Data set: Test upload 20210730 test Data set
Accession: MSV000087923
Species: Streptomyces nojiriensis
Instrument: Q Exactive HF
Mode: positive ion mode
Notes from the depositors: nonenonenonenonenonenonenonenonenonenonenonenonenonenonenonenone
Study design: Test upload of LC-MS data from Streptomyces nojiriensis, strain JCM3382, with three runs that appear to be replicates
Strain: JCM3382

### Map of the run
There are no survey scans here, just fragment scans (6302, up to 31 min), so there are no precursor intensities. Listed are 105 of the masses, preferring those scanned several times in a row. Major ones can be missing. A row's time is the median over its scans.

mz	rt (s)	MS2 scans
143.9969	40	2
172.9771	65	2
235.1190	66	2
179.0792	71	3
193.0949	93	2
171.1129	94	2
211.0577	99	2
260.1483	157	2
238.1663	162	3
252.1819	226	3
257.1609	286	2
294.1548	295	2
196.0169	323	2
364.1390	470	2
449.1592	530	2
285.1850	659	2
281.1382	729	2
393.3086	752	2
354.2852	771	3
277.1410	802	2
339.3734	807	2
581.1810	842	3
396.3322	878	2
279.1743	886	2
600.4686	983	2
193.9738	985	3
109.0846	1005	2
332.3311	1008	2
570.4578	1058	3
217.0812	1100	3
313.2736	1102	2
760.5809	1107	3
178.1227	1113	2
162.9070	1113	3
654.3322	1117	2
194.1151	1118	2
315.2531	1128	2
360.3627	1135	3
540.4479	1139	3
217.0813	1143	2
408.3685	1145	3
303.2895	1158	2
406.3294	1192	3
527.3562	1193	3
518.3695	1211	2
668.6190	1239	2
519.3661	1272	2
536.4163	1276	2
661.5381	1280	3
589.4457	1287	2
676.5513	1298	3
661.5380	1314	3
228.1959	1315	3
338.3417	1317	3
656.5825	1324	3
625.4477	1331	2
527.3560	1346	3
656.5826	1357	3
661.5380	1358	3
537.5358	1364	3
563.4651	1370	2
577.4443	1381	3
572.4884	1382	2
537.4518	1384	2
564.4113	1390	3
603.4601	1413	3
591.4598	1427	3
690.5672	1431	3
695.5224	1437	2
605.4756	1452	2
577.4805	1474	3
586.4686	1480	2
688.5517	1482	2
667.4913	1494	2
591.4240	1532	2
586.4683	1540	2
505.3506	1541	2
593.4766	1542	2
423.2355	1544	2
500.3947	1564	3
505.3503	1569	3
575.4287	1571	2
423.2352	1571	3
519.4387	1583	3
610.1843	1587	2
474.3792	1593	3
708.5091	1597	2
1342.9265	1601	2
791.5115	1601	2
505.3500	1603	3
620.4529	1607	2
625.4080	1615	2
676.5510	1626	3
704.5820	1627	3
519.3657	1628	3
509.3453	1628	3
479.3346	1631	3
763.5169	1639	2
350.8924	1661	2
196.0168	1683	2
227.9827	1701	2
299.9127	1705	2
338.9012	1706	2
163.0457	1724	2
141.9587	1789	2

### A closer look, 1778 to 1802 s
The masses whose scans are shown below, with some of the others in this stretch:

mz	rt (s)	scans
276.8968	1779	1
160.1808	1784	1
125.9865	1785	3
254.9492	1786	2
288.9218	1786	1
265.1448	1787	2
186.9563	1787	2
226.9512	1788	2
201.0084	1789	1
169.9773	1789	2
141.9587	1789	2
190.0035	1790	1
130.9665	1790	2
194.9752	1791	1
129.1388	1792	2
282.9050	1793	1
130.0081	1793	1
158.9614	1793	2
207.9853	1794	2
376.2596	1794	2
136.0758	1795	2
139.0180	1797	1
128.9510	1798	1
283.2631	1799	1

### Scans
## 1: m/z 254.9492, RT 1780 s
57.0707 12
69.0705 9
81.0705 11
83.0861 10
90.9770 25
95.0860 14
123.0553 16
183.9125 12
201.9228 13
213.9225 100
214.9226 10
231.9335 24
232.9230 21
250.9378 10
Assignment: Tentative composition C7H6Cl3N2O2+. (p = 0.51).
Peak formulas, by exact mass:
- 213.9225 = C5H3Cl3NO2+ (loss of C2H3N)
- 201.9228 = C4H3Cl3NO2+ (loss of C3H3N)
- 183.9125 = C4HCl3NO+ (loss of C3H5NO)

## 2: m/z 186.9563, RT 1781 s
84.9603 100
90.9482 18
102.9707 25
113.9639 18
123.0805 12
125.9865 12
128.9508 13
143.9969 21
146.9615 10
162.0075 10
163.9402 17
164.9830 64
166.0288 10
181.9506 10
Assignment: Likely inorganic or metal-containing ion. (p = 0.80)

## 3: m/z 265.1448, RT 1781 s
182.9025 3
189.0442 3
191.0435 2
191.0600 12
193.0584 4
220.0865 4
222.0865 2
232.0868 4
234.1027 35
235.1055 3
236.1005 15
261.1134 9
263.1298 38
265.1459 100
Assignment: Losses from the precursor: CH5N to 234.1027, C2H7N to 220.0865. No formula scored well. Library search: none.

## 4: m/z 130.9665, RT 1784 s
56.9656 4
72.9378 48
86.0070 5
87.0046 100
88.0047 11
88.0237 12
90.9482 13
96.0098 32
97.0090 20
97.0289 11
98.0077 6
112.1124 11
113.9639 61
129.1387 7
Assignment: No formula scored well. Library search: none.

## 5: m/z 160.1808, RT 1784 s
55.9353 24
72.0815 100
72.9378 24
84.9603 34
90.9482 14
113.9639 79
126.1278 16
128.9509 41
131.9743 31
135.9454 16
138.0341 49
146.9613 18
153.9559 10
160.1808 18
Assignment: Composition C8H22N3+; not identified further. Much of the strong signal is not assigned to this ion.

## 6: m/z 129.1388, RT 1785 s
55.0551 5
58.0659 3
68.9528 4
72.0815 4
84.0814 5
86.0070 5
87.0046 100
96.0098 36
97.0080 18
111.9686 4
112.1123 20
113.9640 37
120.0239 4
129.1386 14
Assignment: Composition C7H17N2+; not identified further. May be an in-source fragment. Much of the strong signal is not assigned to this ion.

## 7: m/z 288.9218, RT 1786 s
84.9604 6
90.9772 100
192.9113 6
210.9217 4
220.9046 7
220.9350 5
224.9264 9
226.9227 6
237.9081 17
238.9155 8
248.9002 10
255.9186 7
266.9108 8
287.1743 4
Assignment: Likely inorganic or metal-containing ion. (p = 0.80)

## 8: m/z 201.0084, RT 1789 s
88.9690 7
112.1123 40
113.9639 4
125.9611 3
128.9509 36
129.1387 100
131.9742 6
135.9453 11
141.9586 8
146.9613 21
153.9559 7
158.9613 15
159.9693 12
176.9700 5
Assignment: Likely iron adduct ion: FeC6H11NO3+. (p = 0.96)

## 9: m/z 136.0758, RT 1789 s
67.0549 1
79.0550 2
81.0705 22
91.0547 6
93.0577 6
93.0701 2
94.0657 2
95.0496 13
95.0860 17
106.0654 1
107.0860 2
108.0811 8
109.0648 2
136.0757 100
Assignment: Composition C8H10NO+; not identified further. (p = 0.96).
Peak formulas, by exact mass:
- 136.0757 = precursor
- 109.0648 = C7H9O+ (loss of HCN)
- 108.0811 = C7H10N+ (loss of CO)
- 106.0654 = C7H8N+ (loss of CH2O)
- 95.0496 = C6H7O+ (loss of C2H3N)
- 94.0657 = C6H8N+ (loss of C2H2O)
- 93.0701 = C7H9+ (loss of HNCO)
- 93.0577 = C6H7N+•
- 91.0547 = C7H7+ (loss of CH3NO)
- 81.0705 = C6H9+ (loss of C2HNO)
- 79.0550 = C6H7+ (loss of C2H3NO)
- 67.0549 = C5H7+ (loss of C3H3NO)

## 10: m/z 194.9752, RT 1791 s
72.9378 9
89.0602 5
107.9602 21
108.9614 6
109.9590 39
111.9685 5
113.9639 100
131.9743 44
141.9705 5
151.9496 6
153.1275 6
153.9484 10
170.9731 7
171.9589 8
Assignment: Likely inorganic or metal-containing ion. (p = 0.80)

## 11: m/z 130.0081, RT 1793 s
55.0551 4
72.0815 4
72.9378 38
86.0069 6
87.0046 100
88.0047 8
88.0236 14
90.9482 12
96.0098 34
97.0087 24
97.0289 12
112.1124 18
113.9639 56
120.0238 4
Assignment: By mass alone: 97.0289 C5H5O2+. No formula scored well. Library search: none.

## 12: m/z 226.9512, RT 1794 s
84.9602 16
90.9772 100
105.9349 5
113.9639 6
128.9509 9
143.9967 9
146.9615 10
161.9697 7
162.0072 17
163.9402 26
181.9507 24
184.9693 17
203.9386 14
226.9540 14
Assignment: Likely salt cluster ion. (p = 0.65)

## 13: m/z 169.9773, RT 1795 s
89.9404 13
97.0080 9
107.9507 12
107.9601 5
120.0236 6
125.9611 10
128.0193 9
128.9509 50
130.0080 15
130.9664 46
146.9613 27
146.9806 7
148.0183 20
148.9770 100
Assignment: Likely inorganic or metal-containing ion. (p = 0.80)

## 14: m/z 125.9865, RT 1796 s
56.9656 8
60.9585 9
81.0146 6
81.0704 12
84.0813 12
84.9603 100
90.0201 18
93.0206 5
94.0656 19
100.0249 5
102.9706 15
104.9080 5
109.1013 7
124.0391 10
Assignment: No formula scored well. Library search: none.

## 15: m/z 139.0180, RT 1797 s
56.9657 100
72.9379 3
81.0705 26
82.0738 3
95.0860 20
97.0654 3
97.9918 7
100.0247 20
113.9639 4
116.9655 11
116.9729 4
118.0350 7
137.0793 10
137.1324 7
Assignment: No formula scored well. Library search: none.

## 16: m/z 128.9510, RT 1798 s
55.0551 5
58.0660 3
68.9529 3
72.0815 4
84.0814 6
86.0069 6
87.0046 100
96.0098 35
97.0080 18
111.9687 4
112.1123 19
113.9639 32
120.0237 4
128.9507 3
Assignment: No formula scored well. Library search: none.

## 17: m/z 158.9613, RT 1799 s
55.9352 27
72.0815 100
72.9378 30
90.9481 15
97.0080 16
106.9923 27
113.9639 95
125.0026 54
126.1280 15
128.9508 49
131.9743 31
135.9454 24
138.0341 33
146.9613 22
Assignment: Likely salt cluster ion. (p = 0.80)

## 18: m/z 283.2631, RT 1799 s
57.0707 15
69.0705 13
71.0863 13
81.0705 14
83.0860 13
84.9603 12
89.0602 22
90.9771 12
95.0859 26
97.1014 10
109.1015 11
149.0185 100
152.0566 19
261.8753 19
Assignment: Tentative composition C18H35O2+. Much of the strong signal is not assigned to this ion.

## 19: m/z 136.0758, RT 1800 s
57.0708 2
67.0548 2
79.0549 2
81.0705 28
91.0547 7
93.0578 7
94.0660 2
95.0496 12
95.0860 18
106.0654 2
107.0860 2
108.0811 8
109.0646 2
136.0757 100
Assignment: Composition C8H10NO+; not identified further. (p = 0.96).
Peak formulas, by exact mass:
- 136.0757 = precursor
- 109.0646 = C7H9O+ (loss of HCN)
- 108.0811 = C7H10N+ (loss of CO)
- 106.0654 = C7H8N+ (loss of CH2O)
- 95.0496 = C6H7O+ (loss of C2H3N)
- 94.0660 = C6H8N+ (loss of C2H2O)
- 93.0578 = C6H7N+•
- 91.0547 = C7H7+ (loss of CH3NO)
- 81.0705 = C6H9+ (loss of C2HNO)
- 79.0549 = C6H7+ (loss of C2H3NO)
- 67.0548 = C5H7+ (loss of C3H3NO)

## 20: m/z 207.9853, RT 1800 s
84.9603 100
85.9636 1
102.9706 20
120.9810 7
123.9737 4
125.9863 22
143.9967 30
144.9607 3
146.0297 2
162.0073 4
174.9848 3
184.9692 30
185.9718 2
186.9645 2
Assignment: Likely inorganic or metal-containing ion. (p = 0.80)

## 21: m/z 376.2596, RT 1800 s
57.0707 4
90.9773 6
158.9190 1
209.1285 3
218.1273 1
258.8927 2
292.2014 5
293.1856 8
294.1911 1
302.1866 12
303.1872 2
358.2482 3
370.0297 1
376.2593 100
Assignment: Tentatively CC(C)(C)C(=O)Nc1cc(NC(=O)C(C)(C)C)cc(NC(=O)C(C)(C)C)c1 or a related isomer (C21H33N3O3, [M+H]+). (p = 0.52).
Peak formulas, by exact mass:
- 376.2593 = precursor
- 302.1866 = C17H24N3O2+ (loss of C4H10O)
- 293.1856 = C16H25N2O3+ (loss of C5H9N)
- 209.1285 = C11H17N2O2+
- 57.0707 = C4H9+
Possible structures for C21H33N3O3 [M+H]+ (probability):
- CC(C)(C)C(=O)Nc1cc(NC(=O)C(C)(C)C)cc(NC(=O)C(C)(C)C)c1 0.43
- something else 0.57

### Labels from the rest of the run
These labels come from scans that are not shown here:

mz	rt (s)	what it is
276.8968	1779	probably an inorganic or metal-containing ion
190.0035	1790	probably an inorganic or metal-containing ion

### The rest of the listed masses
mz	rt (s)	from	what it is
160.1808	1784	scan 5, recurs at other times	probably C8H22N3+ (the spectrum may be mixed) (perhaps background, or a peak's tail)
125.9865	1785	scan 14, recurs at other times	unknown (perhaps background, or a peak's tail)
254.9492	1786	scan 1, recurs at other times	tentatively C7H6Cl3N2O2+ (perhaps background, or a peak's tail)
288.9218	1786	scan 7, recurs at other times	probably an inorganic or metal-containing ion (perhaps background, or a peak's tail)
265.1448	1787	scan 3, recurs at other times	unknown (perhaps background, or a peak's tail)
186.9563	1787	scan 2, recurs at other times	probably an inorganic or metal-containing ion (perhaps background, or a peak's tail)
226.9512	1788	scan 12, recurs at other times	probably a salt cluster ion (perhaps background, or a peak's tail)
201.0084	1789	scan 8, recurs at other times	probably an iron adduct ion (perhaps background, or a peak's tail)
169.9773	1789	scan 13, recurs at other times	probably an inorganic or metal-containing ion (perhaps background, or a peak's tail)
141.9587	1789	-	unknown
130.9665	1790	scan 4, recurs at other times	unknown (perhaps background, or a peak's tail)
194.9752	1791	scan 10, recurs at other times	probably an inorganic or metal-containing ion (perhaps background, or a peak's tail)
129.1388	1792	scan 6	probably C7H17N2+ (the spectrum may be mixed)
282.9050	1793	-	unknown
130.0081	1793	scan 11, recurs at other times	unknown (perhaps background, or a peak's tail)
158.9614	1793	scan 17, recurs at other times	probably a salt cluster ion (perhaps background, or a peak's tail)
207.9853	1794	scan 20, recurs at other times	probably an inorganic or metal-containing ion (perhaps background, or a peak's tail)
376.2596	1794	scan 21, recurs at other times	tentatively CC(C)(C)C(=O)Nc1cc(NC(=O)C(C)(C)C)cc(NC(=O)C(C)(C)C)c1 or an isomer, C21H33N3O3 [M+H]+, usually a lab contaminant (perhaps background, or a peak's tail)
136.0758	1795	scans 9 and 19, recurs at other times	C8H10NO+ (perhaps background, or a peak's tail)
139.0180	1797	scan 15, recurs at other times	unknown (perhaps background, or a peak's tail)
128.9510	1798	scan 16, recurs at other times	unknown (perhaps background, or a peak's tail)
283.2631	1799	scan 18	tentatively C18H35O2+ (the spectrum may be mixed)